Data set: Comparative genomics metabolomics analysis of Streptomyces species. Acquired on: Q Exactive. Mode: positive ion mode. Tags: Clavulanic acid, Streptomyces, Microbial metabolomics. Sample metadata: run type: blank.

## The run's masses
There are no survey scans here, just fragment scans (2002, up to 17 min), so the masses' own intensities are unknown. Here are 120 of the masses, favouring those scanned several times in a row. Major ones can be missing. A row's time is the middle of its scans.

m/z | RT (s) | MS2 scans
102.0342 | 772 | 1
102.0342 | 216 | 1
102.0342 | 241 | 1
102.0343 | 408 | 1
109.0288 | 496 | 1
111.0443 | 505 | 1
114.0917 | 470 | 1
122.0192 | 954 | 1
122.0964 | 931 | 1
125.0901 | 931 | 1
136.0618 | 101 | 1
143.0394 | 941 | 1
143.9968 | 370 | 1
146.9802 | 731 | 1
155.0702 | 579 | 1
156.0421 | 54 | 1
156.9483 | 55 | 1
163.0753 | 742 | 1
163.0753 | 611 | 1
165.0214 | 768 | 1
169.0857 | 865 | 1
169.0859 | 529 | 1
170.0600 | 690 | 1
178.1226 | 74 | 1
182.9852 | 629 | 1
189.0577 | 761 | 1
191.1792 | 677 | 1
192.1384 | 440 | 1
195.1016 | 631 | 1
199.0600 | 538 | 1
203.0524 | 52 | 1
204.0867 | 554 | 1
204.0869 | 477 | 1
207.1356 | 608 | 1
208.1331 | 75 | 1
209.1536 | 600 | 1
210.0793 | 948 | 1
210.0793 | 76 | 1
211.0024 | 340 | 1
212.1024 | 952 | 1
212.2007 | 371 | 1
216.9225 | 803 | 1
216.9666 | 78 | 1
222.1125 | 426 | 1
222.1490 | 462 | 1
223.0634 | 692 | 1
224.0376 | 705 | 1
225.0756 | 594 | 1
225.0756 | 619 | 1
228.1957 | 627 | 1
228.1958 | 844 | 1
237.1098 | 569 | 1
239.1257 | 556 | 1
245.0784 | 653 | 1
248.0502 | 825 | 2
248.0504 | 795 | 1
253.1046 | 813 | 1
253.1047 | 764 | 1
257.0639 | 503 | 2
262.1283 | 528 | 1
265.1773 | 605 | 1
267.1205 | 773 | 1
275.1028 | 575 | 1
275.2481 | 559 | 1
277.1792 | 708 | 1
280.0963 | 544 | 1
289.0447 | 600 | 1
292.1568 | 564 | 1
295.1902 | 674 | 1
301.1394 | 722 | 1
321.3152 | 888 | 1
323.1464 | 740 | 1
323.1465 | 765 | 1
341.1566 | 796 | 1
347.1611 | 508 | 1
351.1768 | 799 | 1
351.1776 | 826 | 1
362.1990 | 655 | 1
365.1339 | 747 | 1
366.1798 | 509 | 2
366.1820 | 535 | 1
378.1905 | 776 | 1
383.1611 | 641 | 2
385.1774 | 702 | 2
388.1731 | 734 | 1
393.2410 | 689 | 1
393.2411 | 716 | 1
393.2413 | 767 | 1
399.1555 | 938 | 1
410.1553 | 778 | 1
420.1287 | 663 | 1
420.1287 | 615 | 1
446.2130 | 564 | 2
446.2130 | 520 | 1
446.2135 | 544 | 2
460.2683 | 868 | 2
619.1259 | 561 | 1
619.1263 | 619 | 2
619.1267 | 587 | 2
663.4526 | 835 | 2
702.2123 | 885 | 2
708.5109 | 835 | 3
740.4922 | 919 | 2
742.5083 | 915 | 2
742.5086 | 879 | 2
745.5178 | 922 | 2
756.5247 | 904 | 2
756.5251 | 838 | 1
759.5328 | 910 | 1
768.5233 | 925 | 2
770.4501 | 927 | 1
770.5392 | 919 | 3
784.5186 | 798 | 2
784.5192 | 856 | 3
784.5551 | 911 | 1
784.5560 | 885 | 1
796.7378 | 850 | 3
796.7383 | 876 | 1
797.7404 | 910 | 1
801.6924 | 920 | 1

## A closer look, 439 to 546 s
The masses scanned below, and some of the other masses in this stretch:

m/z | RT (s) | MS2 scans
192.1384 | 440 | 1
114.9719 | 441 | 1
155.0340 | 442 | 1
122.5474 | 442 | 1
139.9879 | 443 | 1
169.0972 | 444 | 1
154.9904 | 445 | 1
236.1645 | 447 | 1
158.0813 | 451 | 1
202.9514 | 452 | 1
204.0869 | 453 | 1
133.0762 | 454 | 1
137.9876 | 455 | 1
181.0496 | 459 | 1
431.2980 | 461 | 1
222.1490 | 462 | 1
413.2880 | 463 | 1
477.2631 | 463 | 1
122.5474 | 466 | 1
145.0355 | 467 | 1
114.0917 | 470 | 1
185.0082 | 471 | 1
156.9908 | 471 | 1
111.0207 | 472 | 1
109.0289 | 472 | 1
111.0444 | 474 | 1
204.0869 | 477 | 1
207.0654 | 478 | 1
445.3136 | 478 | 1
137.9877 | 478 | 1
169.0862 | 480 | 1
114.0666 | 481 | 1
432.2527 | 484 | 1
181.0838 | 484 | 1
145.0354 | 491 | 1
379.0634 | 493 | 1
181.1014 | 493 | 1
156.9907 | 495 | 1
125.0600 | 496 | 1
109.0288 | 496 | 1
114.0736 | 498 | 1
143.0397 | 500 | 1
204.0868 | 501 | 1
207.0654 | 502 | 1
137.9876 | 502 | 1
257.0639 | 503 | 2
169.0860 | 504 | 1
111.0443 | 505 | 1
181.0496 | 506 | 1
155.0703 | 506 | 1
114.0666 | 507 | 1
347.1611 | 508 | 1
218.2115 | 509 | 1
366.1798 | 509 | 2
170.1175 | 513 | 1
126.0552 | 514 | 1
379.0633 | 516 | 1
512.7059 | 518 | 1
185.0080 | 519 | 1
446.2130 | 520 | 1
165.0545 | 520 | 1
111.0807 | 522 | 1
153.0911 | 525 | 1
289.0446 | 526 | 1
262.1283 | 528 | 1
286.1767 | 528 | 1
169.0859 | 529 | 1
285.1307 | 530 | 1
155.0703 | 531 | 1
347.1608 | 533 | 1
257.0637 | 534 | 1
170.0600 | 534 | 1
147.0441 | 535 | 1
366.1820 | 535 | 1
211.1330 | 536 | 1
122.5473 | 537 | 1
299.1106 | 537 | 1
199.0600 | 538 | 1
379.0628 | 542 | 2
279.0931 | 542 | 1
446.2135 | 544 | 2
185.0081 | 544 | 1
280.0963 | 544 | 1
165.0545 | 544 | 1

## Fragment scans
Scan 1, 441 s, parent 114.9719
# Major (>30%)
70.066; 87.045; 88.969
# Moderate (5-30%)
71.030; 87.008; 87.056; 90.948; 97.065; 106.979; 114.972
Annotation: Reads as iron adduct ion (FeC2H5NO+). A better scan would help confirm this. (p = 0.95)

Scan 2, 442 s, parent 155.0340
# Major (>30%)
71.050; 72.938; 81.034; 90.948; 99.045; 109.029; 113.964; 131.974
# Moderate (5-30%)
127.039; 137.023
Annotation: Neutral losses: H2O to 137.023, CO to 127.039, CH2O2 to 109.029, C2H2O3 to 81.034. Low-mass fragments fit 127.039 C6H7O3+, 109.029 C6H5O2+, 99.045 C5H7O2+, 81.034 C5H5O+, 71.050 C4H7O+. No confident formula. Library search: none.

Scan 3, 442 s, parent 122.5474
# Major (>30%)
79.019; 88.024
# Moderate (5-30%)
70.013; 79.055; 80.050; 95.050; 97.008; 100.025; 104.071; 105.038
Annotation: No confident formula. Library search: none.

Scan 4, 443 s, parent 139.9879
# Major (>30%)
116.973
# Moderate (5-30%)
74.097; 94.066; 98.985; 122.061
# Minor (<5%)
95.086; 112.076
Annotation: Likely inorganic or metal-containing ion. (p = 0.80)

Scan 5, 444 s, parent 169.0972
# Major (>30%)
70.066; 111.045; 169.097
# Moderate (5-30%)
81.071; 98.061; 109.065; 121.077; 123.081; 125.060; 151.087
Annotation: [M+H]+ of C8H12N2O2; best candidate, uncertain: Cyclo(-Ala-Pro), CC1N=C(O)C2CCCN2C1=O. (p = 0.61).
Ranked candidates for C8H12N2O2 [M+H]+:
0.61 Cyclo(-Ala-Pro), CC1N=C(O)C2CCCN2C1=O
0.39 other
Fragment ions:
70.066: C4H8N+ loss of C4H5NO2
81.071: C6H9+ loss of C2H4N2O2
98.061: C5H8NO+ loss of C3H5NO
109.065: C7H9O+ loss of CH4N2O
111.045: C6H7O2+ loss of C2H6N2
121.077: C7H9N2+ loss of CH4O2
125.060: C7H9O2+ loss of CH4N2
151.087: C8H11N2O+ loss of H2O
169.097: C8H13N2O2+ precursor

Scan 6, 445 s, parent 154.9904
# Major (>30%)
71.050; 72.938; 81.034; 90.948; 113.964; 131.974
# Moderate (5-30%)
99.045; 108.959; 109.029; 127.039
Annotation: Likely inorganic or metal-containing ion. (p = 0.80)

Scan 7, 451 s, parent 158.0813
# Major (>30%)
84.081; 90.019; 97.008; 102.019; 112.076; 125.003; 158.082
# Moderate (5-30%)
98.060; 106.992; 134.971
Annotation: Ion C7H12NO3+, likely [M+H]+ of C7H11NO3; structure open. (p = 0.75). Likely class: Carboxylic acids and derivatives.
Fragment ions:
84.081: C5H10N+ loss of C2H2O3
90.019: C2H4NO3+ loss of C5H8
98.060: C5H8NO+ loss of C2H4O2
102.019: C3H4NO3+ loss of C4H8
112.076: C6H10NO+ loss of CH2O2
158.082: C7H12NO3+ precursor

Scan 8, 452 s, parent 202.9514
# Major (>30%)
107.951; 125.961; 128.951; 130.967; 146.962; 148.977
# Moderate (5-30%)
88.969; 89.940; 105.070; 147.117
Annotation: Likely inorganic or metal-containing ion. (p = 0.80)

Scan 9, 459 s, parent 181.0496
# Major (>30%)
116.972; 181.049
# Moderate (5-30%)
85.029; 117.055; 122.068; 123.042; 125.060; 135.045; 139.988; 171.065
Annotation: Neutral losses: CH2O2 to 135.045. Low-mass fragments fit 125.060 C7H9O2+, 117.055 C5H9O3+, 85.029 C4H5O2+. No confident formula. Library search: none.

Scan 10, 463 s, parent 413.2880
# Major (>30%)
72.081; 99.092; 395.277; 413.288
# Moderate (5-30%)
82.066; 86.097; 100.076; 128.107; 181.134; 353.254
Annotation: Composition C19H37N6O4+; not identified further. (p = 1.00). Likely class: Carboxylic acids and derivatives.
Fragment ions:
72.081: C4H10N+
82.066: C5H8N+
86.097: C5H12N+
99.092: C5H11N2+
100.076: C5H10NO+
128.107: C7H14NO+
181.134: C10H17N2O+
353.254: C18H33N4O3+ loss of CH4N2O
395.277: C19H35N6O3+ loss of H2O
413.288: C19H37N6O4+ precursor

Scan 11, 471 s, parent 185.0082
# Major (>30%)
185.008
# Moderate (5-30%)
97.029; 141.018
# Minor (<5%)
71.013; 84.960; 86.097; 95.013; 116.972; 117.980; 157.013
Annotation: [M+H]+ of C7H4O6, probably Chelidonic acid, O=C(O)c1cc(=O)cc(C(=O)O)o1. (p = 0.72). Likely class: Pyrans.
Ranked candidates for C7H4O6 [M+H]+:
0.72 Chelidonic acid, O=C(O)c1cc(=O)cc(C(=O)O)o1
0.21 4-oxopyran-2,3-dicarboxylic acid, O=C(O)c1occc(=O)c1C(=O)O
0.07 other
Fragment ions:
71.013: C3H3O2+
95.013: C5H3O2+ loss of C2H2O4
97.029: C5H5O2+ loss of C2O4
141.018: C6H5O4+ loss of CO2
157.013: C6H5O5+ loss of CO
185.008: C7H5O6+ precursor

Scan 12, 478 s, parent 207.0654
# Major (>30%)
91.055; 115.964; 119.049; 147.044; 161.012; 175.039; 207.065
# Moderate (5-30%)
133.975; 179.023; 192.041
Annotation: Composition C11H11O4+; not identified further. (p = 1.00).
Fragment ions:
91.055: C7H7+
119.049: C8H7O+ loss of C3H4O3
147.044: C9H7O2+ loss of C2H4O2
175.039: C10H7O3+ loss of CH4O
192.041: C10H8O4+•
207.065: C11H11O4+ precursor

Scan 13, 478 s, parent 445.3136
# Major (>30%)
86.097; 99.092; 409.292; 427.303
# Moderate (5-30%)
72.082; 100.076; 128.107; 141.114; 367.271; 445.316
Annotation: Ion C20H41N6O5+, likely [M+H]+ of C20H40N6O5; structure open. (p = 0.97). Likely class: Carboxylic acids and derivatives.
Fragment ions:
72.082: C4H10N+
86.097: C5H12N+
99.092: C5H11N2+
100.076: C5H10NO+
128.107: C7H14NO+
141.114: C6H13N4+
367.271: C19H35N4O3+ loss of CH6N2O2
409.292: C20H37N6O3+ loss of 2 H2O
427.303: C20H39N6O4+ loss of H2O
445.316: C20H41N6O5+ precursor

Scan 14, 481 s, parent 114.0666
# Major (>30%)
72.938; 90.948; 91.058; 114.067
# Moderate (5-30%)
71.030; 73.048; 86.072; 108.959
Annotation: Tentative composition C4H8N3O+. The call may need more than this one scan. Some main peaks are unassigned, so the spectrum may be mixed.

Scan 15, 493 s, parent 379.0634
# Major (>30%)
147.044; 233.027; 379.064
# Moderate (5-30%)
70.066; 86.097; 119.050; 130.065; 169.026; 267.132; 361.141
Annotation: Low-mass fragments fit 130.065 C9H8N+, 70.066 C4H8N+. Tentative formulas, best first: C9H17N4NaO9P+ 0.11. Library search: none.

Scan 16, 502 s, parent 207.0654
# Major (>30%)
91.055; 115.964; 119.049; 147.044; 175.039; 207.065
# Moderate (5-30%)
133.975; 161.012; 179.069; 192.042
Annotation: Composition C11H11O4+; not identified further. (p = 1.00). Likely class: Cinnamic acids and derivatives.
Fragment ions:
91.055: C7H7+
119.049: C8H7O+ loss of C3H4O3
147.044: C9H7O2+ loss of C2H4O2
175.039: C10H7O3+ loss of CH4O
192.042: C10H8O4+•
207.065: C11H11O4+ precursor

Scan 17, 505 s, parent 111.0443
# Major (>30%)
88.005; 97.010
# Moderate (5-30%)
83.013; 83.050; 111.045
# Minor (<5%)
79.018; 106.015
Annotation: Tentative composition C6H7O2+. Some main peaks are unassigned, so the spectrum may be mixed.

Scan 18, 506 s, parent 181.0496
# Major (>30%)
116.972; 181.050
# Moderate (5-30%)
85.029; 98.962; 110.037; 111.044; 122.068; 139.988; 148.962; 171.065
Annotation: Composition C9H9O4+; not identified further. Some main peaks are unassigned, so the spectrum may be mixed.

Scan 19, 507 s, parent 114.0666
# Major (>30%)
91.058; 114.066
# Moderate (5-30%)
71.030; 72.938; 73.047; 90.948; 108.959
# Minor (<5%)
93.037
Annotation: Tentative composition C4H8N3O+. The call may need more than this one scan. Some main peaks are unassigned, so the spectrum may be mixed.

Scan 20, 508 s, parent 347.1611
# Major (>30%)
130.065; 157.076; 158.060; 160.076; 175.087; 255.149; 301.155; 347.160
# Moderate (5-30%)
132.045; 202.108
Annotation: Low-mass fragments fit 157.076 C10H9N2+, 130.065 C9H8N+. Tentative formulas, best first: C18H23N2O5+ 0.49. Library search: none.

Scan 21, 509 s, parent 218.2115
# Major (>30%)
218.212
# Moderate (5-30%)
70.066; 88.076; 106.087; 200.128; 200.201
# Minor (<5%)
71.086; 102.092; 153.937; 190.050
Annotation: Composition C12H28NO2+; not identified further. (p = 1.00).
Fragment ions:
71.086: C5H11+
200.201: C12H26NO+ loss of H2O
218.212: C12H28NO2+ precursor

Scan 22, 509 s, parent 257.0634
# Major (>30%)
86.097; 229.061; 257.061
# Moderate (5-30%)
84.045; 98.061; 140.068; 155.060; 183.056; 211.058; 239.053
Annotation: Neutral losses: H2O to 239.053, CH2O2 to 211.058. Low-mass fragments fit 98.061 C5H8NO+, 84.045 C4H6NO+. No confident formula. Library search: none.

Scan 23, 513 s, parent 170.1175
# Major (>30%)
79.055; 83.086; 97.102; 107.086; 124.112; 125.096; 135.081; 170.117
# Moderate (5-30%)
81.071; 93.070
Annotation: Composition C9H16NO2+; not identified further. (p = 1.00).
Ranked candidates for C9H17NO3 [M+H-H2O]+:
0.10 9-amino-9-oxononanoic acid, NC(=O)CCCCCCCC(=O)O
0.90 other
Fragment ions:
79.055: C6H7+ loss of C3H9NO2
81.071: C6H9+ loss of C3H7NO2
83.086: C6H11+ loss of C3H5NO2
93.070: C7H9+ loss of C2H7NO2
97.102: C7H13+ loss of C2H3NO2
107.086: C8H11+ loss of CH5NO2
124.112: C8H14N+ loss of CH2O2
125.096: C8H13O+ loss of CH3NO
135.081: C9H11O+ loss of H2O + NH3
170.117: C9H16NO2+ precursor

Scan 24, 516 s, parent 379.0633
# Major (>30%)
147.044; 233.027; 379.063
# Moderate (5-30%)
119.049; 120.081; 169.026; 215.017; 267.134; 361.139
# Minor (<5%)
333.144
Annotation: [M+Na]+ of C15H16O10; best candidate, uncertain: Coumaroyl + C6H9O8, O=C(C=Cc1ccc(O)cc1)OC(C(=O)O)C(O)C(O)C(O)C(=O)O. (p = 0.64).
Ranked candidates for C15H16O10 [M+Na]+:
0.64 Coumaroyl + C6H9O8, O=C(C=Cc1ccc(O)cc1)OC(C(=O)O)C(O)C(O)C(O)C(=O)O
0.36 other
Fragment ions:
119.049: C8H7O+
147.044: C9H7O2+
169.026: C9H6NaO2+
215.017: C6H8NaO7+
233.027: C6H10NaO8+
379.063: C15H16NaO10+ precursor

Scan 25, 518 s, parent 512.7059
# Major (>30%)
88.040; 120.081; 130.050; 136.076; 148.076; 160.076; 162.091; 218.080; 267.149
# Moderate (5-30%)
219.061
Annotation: Low-mass fragments fit 136.076 C8H10NO+, 130.050 C5H8NO3+, 120.081 C8H10N+, 88.040 C3H6NO2+. No confident formula. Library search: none.

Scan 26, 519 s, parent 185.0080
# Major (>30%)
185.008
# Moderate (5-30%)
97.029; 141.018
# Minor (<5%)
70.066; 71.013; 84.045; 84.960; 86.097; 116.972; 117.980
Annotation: Neutral losses: CO2 to 141.018. Low-mass fragments fit 97.029 C5H5O2+, 71.013 C3H3O2+. No confident formula. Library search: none.

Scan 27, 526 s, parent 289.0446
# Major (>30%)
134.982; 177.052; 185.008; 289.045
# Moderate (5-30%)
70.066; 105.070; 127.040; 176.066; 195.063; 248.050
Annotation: No confident formula. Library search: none.

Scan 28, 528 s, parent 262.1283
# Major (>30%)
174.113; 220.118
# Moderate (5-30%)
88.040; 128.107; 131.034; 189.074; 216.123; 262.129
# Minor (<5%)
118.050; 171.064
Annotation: Ion C11H20NO6+, likely [M+H]+ of C11H19NO6; structure open. (p = 0.97). Likely class: Carboxylic acids and derivatives.
Ranked candidates for C11H19NO6 [M+H]+:
0.14 CC(=O)OCC(NC(CC(C)C)C(=O)O)C(=O)O
0.86 other
Fragment ions:
88.040: C3H6NO2+
118.050: C4H8NO3+
128.107: C7H14NO+
131.034: C5H7O4+
174.113: C8H16NO3+ loss of C3H4O3
216.123: C10H18NO4+ loss of CH2O2
220.118: C9H18NO5+ loss of C2H2O
262.129: C11H20NO6+ precursor

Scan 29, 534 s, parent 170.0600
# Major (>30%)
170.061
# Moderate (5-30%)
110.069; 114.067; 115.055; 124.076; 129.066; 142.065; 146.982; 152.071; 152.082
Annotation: Ion C11H8NO+, likely [M+H]+ of C11H7NO; structure open.

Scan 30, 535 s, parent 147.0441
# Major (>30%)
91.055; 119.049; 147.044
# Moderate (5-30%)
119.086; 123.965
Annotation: Composition C9H7O2+; not identified further. (p = 1.00).
Fragment ions:
91.055: C7H7+ loss of C2O2
119.049: C8H7O+ loss of CO
147.044: C9H7O2+ precursor

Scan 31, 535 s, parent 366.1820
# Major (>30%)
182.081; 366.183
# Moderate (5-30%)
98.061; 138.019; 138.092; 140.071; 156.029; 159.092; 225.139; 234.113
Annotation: Ion C19H26NO6+, likely [M+H]+ of C19H25NO6; structure open. The selected precursor is its M+2 isotope peak. (p = 0.77)

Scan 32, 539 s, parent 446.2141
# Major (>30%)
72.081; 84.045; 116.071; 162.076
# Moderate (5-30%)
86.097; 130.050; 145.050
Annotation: Low-mass fragments fit 145.050 C6H9O4+, 130.050 C5H8NO3+, 116.071 C5H10NO2+, 86.097 C5H12N+, 84.045 C4H6NO+, 72.081 C4H10N+. Tentative formulas, best first: C22H33NNaO7+ 0.24. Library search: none.

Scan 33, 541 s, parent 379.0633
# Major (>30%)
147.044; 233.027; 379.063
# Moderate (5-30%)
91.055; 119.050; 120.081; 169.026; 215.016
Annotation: [M+Na]+ of C15H16O10; best candidate, uncertain: Coumaroyl + C6H9O8, O=C(C=Cc1ccc(O)cc1)OC(C(=O)O)C(O)C(O)C(O)C(=O)O. (p = 0.65).
Ranked candidates for C15H16O10 [M+Na]+:
0.65 Coumaroyl + C6H9O8, O=C(C=Cc1ccc(O)cc1)OC(C(=O)O)C(O)C(O)C(O)C(=O)O
0.35 other
Fragment ions:
91.055: C7H7+
119.050: C8H7O+
147.044: C9H7O2+
169.026: C9H6NaO2+
215.016: C6H8NaO7+
233.027: C6H10NaO8+
379.063: C15H16NaO10+ precursor

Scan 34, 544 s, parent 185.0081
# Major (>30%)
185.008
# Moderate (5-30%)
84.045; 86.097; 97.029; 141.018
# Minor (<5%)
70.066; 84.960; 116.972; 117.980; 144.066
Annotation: Neutral losses: CO2 to 141.018. Low-mass fragments fit 97.029 C5H5O2+. No confident formula. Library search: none.

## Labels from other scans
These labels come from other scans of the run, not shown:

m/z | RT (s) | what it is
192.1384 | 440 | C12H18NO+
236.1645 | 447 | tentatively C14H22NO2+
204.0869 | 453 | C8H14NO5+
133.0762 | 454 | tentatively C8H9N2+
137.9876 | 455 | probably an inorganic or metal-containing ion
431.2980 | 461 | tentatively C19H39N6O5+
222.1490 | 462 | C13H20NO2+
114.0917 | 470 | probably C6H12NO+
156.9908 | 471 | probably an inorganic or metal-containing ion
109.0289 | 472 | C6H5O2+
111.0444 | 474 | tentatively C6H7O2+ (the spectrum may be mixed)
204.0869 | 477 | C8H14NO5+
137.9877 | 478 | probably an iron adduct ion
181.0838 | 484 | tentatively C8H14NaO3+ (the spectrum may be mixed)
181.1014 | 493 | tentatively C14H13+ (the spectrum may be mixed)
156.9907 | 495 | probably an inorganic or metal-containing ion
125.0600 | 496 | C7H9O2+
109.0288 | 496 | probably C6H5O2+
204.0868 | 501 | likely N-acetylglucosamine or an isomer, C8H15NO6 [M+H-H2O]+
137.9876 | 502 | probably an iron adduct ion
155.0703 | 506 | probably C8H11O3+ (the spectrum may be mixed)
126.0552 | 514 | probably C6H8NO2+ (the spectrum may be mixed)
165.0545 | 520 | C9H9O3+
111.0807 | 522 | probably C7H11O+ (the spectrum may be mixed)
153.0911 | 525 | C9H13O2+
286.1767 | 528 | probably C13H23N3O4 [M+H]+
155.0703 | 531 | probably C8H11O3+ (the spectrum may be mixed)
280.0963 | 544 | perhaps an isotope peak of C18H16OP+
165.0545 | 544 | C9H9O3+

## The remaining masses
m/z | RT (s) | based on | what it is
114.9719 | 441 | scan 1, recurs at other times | probably an iron adduct ion (perhaps background, or a peak's tail)
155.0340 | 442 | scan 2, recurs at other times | no label (perhaps background, or a peak's tail)
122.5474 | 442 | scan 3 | no label
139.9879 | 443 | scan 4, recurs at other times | probably an inorganic or metal-containing ion (perhaps background, or a peak's tail)
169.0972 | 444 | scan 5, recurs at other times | tentatively Cyclo(-Ala-Pro), C8H12N2O2 [M+H]+ (perhaps background, or a peak's tail)
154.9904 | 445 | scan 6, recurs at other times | probably an inorganic or metal-containing ion (perhaps background, or a peak's tail)
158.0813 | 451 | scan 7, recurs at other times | probably C7H11NO3 [M+H]+ (perhaps background, or a peak's tail)
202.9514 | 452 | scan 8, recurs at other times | probably an inorganic or metal-containing ion (perhaps background, or a peak's tail)
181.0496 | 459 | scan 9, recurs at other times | no label (perhaps background, or a peak's tail)
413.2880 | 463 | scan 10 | C19H37N6O4+
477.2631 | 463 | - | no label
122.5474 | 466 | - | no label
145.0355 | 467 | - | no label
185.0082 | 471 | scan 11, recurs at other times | likely Chelidonic acid, C7H4O6 [M+H]+ (perhaps background, or a peak's tail)
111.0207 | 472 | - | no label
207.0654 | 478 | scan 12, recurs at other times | C11H11O4+ (perhaps background, or a peak's tail)
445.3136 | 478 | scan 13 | probably C20H40N6O5 [M+H]+
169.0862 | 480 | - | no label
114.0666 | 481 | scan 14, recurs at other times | tentatively C4H8N3O+ (the spectrum may be mixed) (perhaps background, or a peak's tail)
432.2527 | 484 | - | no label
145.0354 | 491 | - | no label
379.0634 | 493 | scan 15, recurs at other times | no label (perhaps background, or a peak's tail)
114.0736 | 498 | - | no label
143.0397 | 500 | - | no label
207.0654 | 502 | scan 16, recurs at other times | C11H11O4+ (perhaps background, or a peak's tail)
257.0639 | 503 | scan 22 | no label
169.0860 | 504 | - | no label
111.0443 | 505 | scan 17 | tentatively C6H7O2+ (the spectrum may be mixed)
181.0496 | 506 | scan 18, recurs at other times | probably C9H9O4+ (the spectrum may be mixed) (perhaps background, or a peak's tail)
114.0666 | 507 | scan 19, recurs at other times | tentatively C4H8N3O+ (the spectrum may be mixed) (perhaps background, or a peak's tail)
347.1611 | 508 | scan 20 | no label
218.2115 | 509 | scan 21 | C12H28NO2+
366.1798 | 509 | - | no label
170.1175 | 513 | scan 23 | C9H16NO2+
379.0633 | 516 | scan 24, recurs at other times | tentatively Coumaroyl + C6H9O8, C15H16O10 [M+Na]+ (perhaps background, or a peak's tail)
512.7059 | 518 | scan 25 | no label
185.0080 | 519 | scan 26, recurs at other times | no label (perhaps background, or a peak's tail)
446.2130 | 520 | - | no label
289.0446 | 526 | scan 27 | no label
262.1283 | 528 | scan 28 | probably C11H19NO6 [M+H]+
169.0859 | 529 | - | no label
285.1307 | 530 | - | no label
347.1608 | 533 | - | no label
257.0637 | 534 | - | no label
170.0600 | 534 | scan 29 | probably C11H7NO [M+H]+
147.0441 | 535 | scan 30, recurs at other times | C9H7O2+ (perhaps background, or a peak's tail)
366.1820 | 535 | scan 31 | perhaps an isotope peak of C19H26NO6+
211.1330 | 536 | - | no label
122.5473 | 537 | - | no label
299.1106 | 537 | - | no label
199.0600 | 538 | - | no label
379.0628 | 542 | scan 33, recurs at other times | tentatively Coumaroyl + C6H9O8, C15H16O10 [M+Na]+ (perhaps background, or a peak's tail)
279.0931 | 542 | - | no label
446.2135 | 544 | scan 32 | no label
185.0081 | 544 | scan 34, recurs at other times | no label (perhaps background, or a peak's tail)